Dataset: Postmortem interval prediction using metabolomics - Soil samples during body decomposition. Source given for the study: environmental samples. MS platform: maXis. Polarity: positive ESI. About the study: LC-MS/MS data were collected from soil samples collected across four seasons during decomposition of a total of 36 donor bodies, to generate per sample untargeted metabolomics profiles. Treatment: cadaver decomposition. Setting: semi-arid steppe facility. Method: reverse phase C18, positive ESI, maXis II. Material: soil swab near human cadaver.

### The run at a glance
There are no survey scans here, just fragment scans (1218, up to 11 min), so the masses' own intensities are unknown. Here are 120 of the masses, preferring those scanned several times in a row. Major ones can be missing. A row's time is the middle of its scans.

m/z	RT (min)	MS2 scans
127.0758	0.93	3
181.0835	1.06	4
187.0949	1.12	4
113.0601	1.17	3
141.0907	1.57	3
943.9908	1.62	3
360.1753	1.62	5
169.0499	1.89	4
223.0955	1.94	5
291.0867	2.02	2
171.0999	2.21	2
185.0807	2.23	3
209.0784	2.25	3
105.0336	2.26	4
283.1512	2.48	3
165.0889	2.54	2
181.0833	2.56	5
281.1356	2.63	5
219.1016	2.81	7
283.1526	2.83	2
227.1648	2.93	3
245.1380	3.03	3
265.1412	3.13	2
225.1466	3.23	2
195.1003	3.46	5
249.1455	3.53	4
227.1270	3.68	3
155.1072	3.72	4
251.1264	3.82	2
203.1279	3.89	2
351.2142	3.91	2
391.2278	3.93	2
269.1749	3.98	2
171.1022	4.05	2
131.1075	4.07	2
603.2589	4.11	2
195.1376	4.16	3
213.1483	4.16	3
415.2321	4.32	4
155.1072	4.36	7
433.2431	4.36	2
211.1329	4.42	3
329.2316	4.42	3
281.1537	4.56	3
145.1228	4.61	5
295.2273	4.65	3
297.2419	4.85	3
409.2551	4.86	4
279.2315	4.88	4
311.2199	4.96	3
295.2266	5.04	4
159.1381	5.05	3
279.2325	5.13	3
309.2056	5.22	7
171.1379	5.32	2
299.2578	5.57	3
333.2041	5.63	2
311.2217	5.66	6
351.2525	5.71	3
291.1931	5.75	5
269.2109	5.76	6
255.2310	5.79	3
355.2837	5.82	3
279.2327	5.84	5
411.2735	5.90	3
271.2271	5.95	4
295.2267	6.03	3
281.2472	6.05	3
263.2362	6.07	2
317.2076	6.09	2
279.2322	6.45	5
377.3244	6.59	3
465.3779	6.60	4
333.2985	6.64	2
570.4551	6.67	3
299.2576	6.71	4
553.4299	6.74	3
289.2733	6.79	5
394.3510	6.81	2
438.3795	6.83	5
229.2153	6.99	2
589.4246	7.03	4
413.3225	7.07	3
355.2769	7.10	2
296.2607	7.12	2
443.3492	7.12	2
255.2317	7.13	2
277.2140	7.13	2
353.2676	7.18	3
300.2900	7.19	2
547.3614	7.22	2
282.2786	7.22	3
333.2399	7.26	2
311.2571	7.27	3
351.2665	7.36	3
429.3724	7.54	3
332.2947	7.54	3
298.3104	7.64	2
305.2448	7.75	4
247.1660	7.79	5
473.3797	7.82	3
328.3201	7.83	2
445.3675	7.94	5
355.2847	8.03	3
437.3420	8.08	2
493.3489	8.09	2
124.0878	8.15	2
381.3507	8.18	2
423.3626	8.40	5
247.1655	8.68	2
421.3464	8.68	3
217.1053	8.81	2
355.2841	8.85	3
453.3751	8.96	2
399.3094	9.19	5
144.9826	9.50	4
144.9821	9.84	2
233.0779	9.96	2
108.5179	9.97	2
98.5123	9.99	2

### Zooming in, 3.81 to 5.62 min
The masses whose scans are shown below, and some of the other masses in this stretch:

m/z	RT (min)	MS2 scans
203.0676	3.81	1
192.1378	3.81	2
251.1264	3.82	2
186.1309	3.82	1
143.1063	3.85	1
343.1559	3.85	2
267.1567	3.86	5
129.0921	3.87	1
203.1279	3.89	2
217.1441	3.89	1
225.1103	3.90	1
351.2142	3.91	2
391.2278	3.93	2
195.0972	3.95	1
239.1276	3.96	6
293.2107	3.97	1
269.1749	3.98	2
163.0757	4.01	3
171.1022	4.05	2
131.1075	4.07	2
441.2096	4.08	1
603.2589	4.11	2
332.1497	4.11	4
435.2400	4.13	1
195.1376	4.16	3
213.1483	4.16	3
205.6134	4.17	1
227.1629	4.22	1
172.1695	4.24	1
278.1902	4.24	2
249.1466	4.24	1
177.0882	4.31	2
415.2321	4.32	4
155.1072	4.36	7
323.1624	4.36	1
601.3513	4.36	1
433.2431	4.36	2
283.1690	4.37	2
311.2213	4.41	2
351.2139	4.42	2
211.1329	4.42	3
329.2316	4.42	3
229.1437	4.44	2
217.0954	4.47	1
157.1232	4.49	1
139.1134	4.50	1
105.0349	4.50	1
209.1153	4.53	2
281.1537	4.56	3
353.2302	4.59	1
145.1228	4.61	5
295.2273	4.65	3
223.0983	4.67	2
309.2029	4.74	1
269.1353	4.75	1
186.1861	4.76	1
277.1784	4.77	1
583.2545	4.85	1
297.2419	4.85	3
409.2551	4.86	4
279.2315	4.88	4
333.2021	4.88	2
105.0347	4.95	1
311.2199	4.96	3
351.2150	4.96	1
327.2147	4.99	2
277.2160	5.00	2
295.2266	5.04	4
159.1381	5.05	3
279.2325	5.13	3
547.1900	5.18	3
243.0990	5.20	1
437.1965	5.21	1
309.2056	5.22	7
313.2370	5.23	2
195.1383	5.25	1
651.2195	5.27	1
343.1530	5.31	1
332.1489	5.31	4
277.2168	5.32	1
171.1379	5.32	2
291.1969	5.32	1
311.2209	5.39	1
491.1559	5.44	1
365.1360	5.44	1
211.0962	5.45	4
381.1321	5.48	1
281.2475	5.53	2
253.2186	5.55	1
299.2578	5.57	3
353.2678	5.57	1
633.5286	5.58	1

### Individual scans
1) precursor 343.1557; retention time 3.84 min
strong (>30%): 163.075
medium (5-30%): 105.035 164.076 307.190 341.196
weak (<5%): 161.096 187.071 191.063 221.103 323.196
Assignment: [M+H]+ of C20H22O5, probably Di(propylene glycol) dibenzoate, CC(COCC(C)OC(=O)c1ccccc1)OC(=O)c1ccccc1. This scan alone may not settle the call.
Peaks: 105.035 C7H5O+ benzoyl; 161.096 C11H13O+; 163.075 C10H11O2+
Candidates for C20H22O5 [M+H]+, with the chance of each: Di(propylene glycol) dibenzoate, CC(COCC(C)OC(=O)c1ccccc1)OC(=O)c1ccccc1 (77%); 2-(2-benzoyloxypropoxy)propyl benzoate, CC(COC(=O)c1ccccc1)OCC(C)OC(=O)c1ccccc1 (3%); something else (20%)

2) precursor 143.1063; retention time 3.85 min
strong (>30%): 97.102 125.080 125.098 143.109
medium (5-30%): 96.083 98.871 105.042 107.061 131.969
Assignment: Precursor loses CH2O2 to 97.102. Fragments with one fitting formula: 97.102 C7H13+.

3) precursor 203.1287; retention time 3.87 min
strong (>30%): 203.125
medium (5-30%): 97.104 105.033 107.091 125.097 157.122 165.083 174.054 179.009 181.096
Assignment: Composition C10H19O4+; not identified further. This scan alone may not settle the call.

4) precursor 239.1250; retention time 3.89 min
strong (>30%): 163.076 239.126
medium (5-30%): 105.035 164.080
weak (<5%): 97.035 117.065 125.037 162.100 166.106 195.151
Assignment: Likely formula C13H18O4 ([M+H]+, ion C13H19O4+). This scan alone may not settle the call.
Peaks: 105.035 C7H5O+; 163.076 C10H11O2+; 239.126 C13H19O4+ precursor
Candidates for C13H18O4 [M+H]+, with the chance of each: 1-(2-hydroxypropoxy)propan-2-yl benzoate, CC(O)COCC(C)OC(=O)c1ccccc1 (17%); 1-(1-hydroxypropan-2-yloxy)propan-2-yl benzoate, CC(CO)OCC(C)OC(=O)c1ccccc1 (8%); 2-(2-hydroxypropoxy)propyl benzoate, CC(O)COC(C)COC(=O)c1ccccc1 (8%); 3-(3-hydroxypropoxy)propyl benzoate, O=C(OCCCOCCCO)c1ccccc1 (5%); 2-(1-hydroxypropan-2-yloxy)propyl benzoate, CC(CO)OC(C)COC(=O)c1ccccc1 (4%); something else (58%)

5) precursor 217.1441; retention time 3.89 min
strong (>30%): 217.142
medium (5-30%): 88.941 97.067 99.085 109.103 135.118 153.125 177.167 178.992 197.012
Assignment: Best ion formula, uncertain: C11H21O4+. This scan alone may not settle the call.

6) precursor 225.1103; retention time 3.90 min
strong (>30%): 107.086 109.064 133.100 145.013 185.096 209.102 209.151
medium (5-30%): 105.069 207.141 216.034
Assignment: Best ion formula, uncertain: C10H18NaO4+. Another ion of the same compound would help confirm this.

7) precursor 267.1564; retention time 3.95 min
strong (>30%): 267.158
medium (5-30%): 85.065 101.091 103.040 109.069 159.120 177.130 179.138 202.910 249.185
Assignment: Best ion formula, uncertain: C15H23O4+. This scan alone may not settle the call.

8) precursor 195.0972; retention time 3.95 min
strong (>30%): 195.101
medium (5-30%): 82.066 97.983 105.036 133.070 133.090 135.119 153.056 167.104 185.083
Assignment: Precursor loses CO to 167.104. Fragments with one fitting formula: 82.066 C5H8N+.

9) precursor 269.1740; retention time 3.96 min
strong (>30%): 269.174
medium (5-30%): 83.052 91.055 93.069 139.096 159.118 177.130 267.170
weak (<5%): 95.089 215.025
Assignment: Best ion formula, uncertain: C15H25O4+.

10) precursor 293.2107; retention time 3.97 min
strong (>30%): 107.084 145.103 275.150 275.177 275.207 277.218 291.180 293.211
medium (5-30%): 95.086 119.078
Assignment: Best ion formula, uncertain: C18H29O3+. Some main peaks are unassigned, so the spectrum may be mixed.

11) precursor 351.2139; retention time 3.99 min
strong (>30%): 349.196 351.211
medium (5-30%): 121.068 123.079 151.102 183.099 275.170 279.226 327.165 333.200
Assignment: Best ion formula, uncertain: C18H32NaO5+. Another ion of the same compound would help confirm this.

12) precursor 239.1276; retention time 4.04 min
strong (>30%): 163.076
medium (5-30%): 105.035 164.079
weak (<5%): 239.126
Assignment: Likely formula C13H18O4 ([M+H]+, ion C13H19O4+). Class: Benzene and substituted derivatives.
Peaks: 105.035 C7H5O+; 163.076 C10H11O2+; 239.126 C13H19O4+ precursor

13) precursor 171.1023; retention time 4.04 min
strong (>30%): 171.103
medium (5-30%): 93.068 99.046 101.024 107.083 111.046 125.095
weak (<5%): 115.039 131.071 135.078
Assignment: Likely formula C9H14O3 ([M+H]+, ion C9H15O3+).
Peaks: 93.068 C7H9+; 99.046 C5H7O2+; 101.024 C4H5O3+; 115.039 C5H7O3+; 125.095 C8H13O+; 131.071 C6H11O3+; 135.078 C9H11O+; 171.103 C9H15O3+ precursor

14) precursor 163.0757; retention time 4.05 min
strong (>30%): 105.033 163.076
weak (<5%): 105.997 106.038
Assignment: Best ion formula, uncertain: C10H11O2+. May be an in-source fragment.
Peaks: 105.033 C7H5O+; 163.076 C10H11O2+ precursor

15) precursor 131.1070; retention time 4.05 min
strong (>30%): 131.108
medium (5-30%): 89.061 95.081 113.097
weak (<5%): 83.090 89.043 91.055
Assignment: Likely formula C7H14O2 ([M+H]+, ion C7H15O2+).
Peaks: 113.097 C7H13O+; 131.108 C7H15O2+ precursor
Candidates for C7H14O2 [M+H]+, with the chance of each: 2-methylhexanoic acid, CCCCC(C)C(=O)O (27%); Heptanoate, CCCCCCC(=O)O (11%); 5-methylhexanoic acid, CC(C)CCCC(=O)O (8%); CCCC(C)CC(=O)O (5%); something else (49%)

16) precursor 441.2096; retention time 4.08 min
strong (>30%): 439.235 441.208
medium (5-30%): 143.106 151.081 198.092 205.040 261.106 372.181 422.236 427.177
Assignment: Best ion formula, uncertain: C20H34NaO9+. Another ion of the same compound would help confirm this.

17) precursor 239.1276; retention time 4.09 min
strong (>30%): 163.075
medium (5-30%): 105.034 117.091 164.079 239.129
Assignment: Likely formula C13H18O4 ([M+H]+, ion C13H19O4+). Class: Benzene and substituted derivatives.
Peaks: 105.034 C7H5O+; 117.091 C6H13O2+; 163.075 C10H11O2+; 239.129 C13H19O4+ precursor

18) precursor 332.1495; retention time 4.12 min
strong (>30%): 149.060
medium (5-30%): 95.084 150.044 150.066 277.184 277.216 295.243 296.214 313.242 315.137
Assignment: [M+NH4]+ of C18H18O5, probably Diethylene glycol dibenzoate, O=C(OCCOCCOC(=O)c1ccccc1)c1ccccc1. This scan alone may not settle the call.
Peaks: 95.084 C7H11+; 149.060 C9H9O2+
Candidates for C18H18O5 [M+NH4]+, with the chance of each: Diethylene glycol dibenzoate, O=C(OCCOCCOC(=O)c1ccccc1)c1ccccc1 (73%); something else (27%)

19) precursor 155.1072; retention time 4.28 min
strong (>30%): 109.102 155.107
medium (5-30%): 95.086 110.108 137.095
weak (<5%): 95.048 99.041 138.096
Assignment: Likely formula C9H14O2 ([M+H]+, ion C9H15O2+).
Peaks: 95.086 C7H11+; 109.102 C8H13+; 137.095 C9H13O+; 155.107 C9H15O2+ precursor
Candidates for C9H14O2 [M+H]+, with the chance of each: 2-nonen-4-olide, CCCCCC1C=CC(=O)O1 (43%); 2-butan-2-yl-2,3-dihydropyran-6-one, CCC(C)C1CC=CC(=O)O1 (5%); 2-butyl-3-methyl-2H-furan-5-one, CCCCC1OC(=O)C=C1C (3%); something else (49%)

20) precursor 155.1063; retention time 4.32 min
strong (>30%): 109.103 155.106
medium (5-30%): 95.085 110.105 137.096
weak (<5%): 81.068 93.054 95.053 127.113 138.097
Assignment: Likely formula C9H14O2 ([M+H]+, ion C9H15O2+).
Peaks: 81.068 C6H9+; 95.085 C7H11+; 109.103 C8H13+; 137.096 C9H13O+; 155.106 C9H15O2+ precursor
Candidates for C9H14O2 [M+H]+, with the chance of each: 2-nonen-4-olide, CCCCCC1C=CC(=O)O1 (43%); 2-butan-2-yl-2,3-dihydropyran-6-one, CCC(C)C1CC=CC(=O)O1 (5%); 2-butyl-3-methyl-2H-furan-5-one, CCCCC1OC(=O)C=C1C (3%); something else (49%)

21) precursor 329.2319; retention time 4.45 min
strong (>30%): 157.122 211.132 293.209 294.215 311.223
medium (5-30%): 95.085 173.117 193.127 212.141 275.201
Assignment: Likely formula C18H32O5 ([M+H]+, ion C18H33O5+).
Peaks: 95.085 C7H11+; 157.122 C9H17O2+; 173.117 C9H17O3+; 211.132 C12H19O3+; 275.201 C18H27O2+; 293.209 C18H29O3+; 311.223 C18H31O4+

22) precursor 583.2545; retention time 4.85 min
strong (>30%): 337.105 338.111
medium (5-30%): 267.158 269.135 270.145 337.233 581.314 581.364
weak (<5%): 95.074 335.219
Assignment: Candidate ion formulas, none certain: C32H39O10+, score 0.26.

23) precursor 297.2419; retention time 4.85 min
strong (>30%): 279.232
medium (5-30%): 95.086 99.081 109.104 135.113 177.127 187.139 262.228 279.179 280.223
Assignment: Composition C18H33O3+; not identified further.
Peaks: 95.086 C7H11+; 99.081 C6H11O+; 279.232 C18H31O2+

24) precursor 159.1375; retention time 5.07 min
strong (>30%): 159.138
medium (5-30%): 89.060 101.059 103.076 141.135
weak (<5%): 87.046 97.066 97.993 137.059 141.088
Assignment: Likely formula C9H18O2 ([M+H]+, ion C9H19O2+).
Peaks: 97.066 C6H9O+; 101.059 C5H9O2+; 103.076 C5H11O2+; 159.138 C9H19O2+ precursor
Candidates for C9H18O2 [M+H]+, with the chance of each: Perlargonic acid, CCCCCCCCC(=O)O (43%); Methyl n-octanoate, CCCCCCCC(=O)OC (18%); 7-methyloctanoic acid, CC(C)CCCCCC(=O)O (6%); something else (33%)

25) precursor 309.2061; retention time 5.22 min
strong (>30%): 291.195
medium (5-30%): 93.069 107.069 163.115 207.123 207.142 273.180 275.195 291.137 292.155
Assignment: Best ion formula, uncertain: C18H29O4+.
Peaks: 93.069 C7H9+; 107.069 C4H11O3+; 291.195 C18H27O3+

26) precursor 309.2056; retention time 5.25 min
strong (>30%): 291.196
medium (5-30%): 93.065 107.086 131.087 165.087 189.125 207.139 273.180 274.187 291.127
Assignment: Best ion formula, uncertain: C18H29O4+.
Peaks: 107.086 C8H11+; 131.087 C10H11+; 189.125 C13H17O+; 207.139 C13H19O2+; 291.196 C18H27O3+

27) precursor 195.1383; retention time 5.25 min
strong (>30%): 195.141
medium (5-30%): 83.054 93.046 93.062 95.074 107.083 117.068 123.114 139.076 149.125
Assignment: Precursor loses C4H8 to 139.076.

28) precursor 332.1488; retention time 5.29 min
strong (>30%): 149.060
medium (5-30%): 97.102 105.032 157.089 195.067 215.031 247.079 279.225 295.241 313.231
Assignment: Best ion formula, uncertain: C18H22NO5+.
Peaks: 97.102 C7H13+; 105.032 C7H5O+; 149.060 C9H9O2+

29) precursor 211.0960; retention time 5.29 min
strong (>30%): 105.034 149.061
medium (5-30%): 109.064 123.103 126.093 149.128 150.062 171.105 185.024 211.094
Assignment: [M+H]+ of C11H14O4, probably 2-(2-Hydroxyethoxy)ethyl benzoate, O=C(OCCOCCO)c1ccccc1. This scan alone may not settle the call.
Peaks: 105.034 C7H5O+ benzoyl; 109.064 C7H9O+; 149.061 C9H9O2+
Candidates for C11H14O4 [M+H]+, with the chance of each: 2-(2-Hydroxyethoxy)ethyl benzoate, O=C(OCCOCCO)c1ccccc1 (77%); something else (23%)

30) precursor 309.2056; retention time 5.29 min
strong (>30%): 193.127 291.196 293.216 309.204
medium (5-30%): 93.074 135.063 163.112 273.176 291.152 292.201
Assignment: Best ion formula, uncertain: C18H29O4+. This scan alone may not settle the call. Some main peaks are unassigned, so the spectrum may be mixed.

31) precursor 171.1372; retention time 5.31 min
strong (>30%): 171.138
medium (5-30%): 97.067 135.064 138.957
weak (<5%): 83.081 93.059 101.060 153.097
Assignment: Best ion formula, uncertain: C10H19O2+.

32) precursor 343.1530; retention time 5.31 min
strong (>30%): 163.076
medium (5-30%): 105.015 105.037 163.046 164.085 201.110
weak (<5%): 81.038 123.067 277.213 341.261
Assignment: [M+H]+ of C20H22O5, probably Di(propylene glycol) dibenzoate, CC(COCC(C)OC(=O)c1ccccc1)OC(=O)c1ccccc1. This scan alone may not settle the call.
Peaks: 163.076 C10H11O2+; 201.110 C10H17O4+
Candidates for C20H22O5 [M+H]+, with the chance of each: Di(propylene glycol) dibenzoate, CC(COCC(C)OC(=O)c1ccccc1)OC(=O)c1ccccc1 (76%); something else (24%)

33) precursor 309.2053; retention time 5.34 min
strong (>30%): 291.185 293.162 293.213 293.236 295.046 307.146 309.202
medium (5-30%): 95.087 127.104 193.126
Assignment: Best ion formula, uncertain: C18H29O4+. This scan alone may not settle the call. Some main peaks are unassigned, so the spectrum may be mixed.

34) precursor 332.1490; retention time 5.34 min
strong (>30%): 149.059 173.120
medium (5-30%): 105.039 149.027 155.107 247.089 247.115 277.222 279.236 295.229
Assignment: Likely formula C18H21NO5 ([M+H]+, ion C18H22NO5+). This scan alone may not settle the call.
Peaks: 149.059 C9H9O2+; 155.107 C9H15O2+

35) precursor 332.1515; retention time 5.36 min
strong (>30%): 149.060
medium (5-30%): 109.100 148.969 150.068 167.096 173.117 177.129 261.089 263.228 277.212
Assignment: Composition C18H22NO5+; not identified further. This scan alone may not settle the call.
Peaks: 109.100 C8H13+; 149.060 C9H9O2+; 173.117 C9H17O3+; 177.129 C12H17O+; 261.089 C18H13O2+

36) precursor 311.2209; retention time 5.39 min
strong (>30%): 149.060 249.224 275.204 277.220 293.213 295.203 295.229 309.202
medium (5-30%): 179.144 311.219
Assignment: Best ion formula, uncertain: C18H31O4+. Some main peaks are unassigned, so the spectrum may be mixed.

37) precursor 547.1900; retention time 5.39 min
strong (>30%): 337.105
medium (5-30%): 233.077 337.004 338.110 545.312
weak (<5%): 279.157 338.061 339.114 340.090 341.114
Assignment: Candidate ion formulas, none certain: C26H31N2O11+, score 0.11.

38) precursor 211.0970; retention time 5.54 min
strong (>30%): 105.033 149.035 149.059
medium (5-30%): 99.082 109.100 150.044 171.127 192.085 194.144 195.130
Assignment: Tentatively 2-(2-Hydroxyethoxy)ethyl benzoate, O=C(OCCOCCO)c1ccccc1 (C11H14O4, [M+H]+). This scan alone may not settle the call.
Peaks: 99.082 C6H11O+; 105.033 C7H5O+; 109.100 C8H13+; 149.059 C9H9O2+
Candidates for C11H14O4 [M+H]+, with the chance of each: 2-(2-Hydroxyethoxy)ethyl benzoate, O=C(OCCOCCO)c1ccccc1 (52%); 2-(1-hydroxyethoxy)ethyl benzoate, CC(O)OCCOC(=O)c1ccccc1 (3%); something else (45%)

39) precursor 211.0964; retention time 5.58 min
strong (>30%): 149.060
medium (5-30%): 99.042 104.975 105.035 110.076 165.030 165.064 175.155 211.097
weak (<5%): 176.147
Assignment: Tentatively 2-(2-Hydroxyethoxy)ethyl benzoate, O=C(OCCOCCO)c1ccccc1 (C11H14O4, [M+H]+).
Peaks: 149.060 C9H9O2+; 211.097 C11H15O4+ precursor
Candidates for C11H14O4 [M+H]+, with the chance of each: 2-(2-Hydroxyethoxy)ethyl benzoate, O=C(OCCOCCO)c1ccccc1 (65%); something else (35%)

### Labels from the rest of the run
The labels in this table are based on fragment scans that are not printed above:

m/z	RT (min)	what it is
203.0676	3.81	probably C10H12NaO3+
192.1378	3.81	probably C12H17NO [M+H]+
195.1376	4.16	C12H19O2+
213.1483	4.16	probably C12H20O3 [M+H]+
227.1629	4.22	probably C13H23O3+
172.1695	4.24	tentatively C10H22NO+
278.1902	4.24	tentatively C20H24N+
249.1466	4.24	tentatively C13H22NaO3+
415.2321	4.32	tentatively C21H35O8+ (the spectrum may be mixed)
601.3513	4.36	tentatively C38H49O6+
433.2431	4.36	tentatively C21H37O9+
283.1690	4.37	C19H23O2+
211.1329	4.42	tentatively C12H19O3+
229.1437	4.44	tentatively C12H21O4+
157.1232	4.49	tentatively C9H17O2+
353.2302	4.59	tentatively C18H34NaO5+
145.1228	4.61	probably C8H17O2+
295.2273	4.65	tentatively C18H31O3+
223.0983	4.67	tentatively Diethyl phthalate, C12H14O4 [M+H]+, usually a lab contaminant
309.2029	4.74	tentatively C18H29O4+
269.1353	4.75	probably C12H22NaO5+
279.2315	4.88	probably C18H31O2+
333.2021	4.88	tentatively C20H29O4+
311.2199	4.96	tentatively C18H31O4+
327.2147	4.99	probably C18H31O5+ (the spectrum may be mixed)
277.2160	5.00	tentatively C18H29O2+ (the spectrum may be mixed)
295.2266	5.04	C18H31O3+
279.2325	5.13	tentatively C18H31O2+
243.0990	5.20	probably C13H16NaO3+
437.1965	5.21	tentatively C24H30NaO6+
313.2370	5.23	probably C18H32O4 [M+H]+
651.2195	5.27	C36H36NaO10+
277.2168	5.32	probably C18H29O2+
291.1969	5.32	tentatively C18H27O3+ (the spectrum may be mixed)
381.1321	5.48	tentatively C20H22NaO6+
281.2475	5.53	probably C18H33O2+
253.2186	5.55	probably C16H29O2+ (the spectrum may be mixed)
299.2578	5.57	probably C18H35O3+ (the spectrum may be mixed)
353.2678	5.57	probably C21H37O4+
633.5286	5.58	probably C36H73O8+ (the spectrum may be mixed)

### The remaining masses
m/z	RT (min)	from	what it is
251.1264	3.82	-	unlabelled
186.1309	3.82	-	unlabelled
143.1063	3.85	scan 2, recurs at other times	unlabelled (perhaps background, or a peak's tail)
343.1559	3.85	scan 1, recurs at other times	likely Di(propylene glycol) dibenzoate, C20H22O5 [M+H]+, usually a lab contaminant (perhaps background, or a peak's tail)
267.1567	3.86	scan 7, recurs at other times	tentatively C15H23O4+ (perhaps background, or a peak's tail)
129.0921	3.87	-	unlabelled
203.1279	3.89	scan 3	probably C10H19O4+
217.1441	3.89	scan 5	tentatively C11H21O4+
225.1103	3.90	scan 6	tentatively C10H18NaO4+
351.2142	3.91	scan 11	tentatively C18H32NaO5+
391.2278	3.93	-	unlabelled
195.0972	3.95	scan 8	unlabelled
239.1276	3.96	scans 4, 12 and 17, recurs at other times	probably C13H18O4 [M+H]+ (perhaps background, or a peak's tail)
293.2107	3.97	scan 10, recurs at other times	tentatively C18H29O3+ (the spectrum may be mixed) (perhaps background, or a peak's tail)
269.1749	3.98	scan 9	tentatively C15H25O4+
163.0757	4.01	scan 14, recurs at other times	tentatively C10H11O2+ (perhaps background, or a peak's tail)
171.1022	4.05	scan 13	probably C9H14O3 [M+H]+
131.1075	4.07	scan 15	probably C7H14O2 [M+H]+
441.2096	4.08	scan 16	tentatively C20H34NaO9+
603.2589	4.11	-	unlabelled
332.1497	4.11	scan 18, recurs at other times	likely Diethylene glycol dibenzoate, C18H18O5 [M+NH4]+, usually a lab contaminant (perhaps background, or a peak's tail)
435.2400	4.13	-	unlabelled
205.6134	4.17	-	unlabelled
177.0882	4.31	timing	probably [M+Na]+ of the molecule that gives 155.1072 (C9H14O2)
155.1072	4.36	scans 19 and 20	probably C9H14O2 [M+H]+
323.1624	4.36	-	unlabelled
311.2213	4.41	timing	probably [M+H-H2O]+ of the molecule that gives 329.2316 (C18H32O5)
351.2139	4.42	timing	probably [M+Na]+ of the molecule that gives 329.2316 (C18H32O5)
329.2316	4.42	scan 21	probably C18H32O5 [M+H]+
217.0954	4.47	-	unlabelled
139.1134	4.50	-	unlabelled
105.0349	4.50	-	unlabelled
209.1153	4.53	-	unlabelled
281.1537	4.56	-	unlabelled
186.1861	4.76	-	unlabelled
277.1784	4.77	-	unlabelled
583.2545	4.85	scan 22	unlabelled
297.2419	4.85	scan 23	C18H33O3+
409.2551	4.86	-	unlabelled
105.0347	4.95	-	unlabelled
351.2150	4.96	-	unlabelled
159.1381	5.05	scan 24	probably C9H18O2 [M+H]+
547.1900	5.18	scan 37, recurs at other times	unlabelled (perhaps background, or a peak's tail)
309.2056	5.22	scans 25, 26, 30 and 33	tentatively C18H29O4+
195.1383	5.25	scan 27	unlabelled
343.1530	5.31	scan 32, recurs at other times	likely Di(propylene glycol) dibenzoate, C20H22O5 [M+H]+, usually a lab contaminant (perhaps background, or a peak's tail)
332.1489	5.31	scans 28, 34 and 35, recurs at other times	probably C18H21NO5 [M+H]+ (perhaps background, or a peak's tail)
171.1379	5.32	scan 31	tentatively C10H19O2+
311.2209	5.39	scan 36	tentatively C18H31O4+ (the spectrum may be mixed)
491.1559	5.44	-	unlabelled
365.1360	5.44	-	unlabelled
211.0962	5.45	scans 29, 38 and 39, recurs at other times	likely 2-(2-Hydroxyethoxy)ethyl benzoate, C11H14O4 [M+H]+, usually a lab contaminant (perhaps background, or a peak's tail)

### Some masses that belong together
- At 4.36 min, 2 masses probably come from one molecule, C9H14O2: 155.1072 [M+H]+ and 177.0882 [M+Na]+.
- At 4.42 min, 3 masses probably come from one molecule, C18H32O5: 329.2316 [M+H]+, 351.2139 [M+Na]+ and 311.2213 [M+H-H2O]+.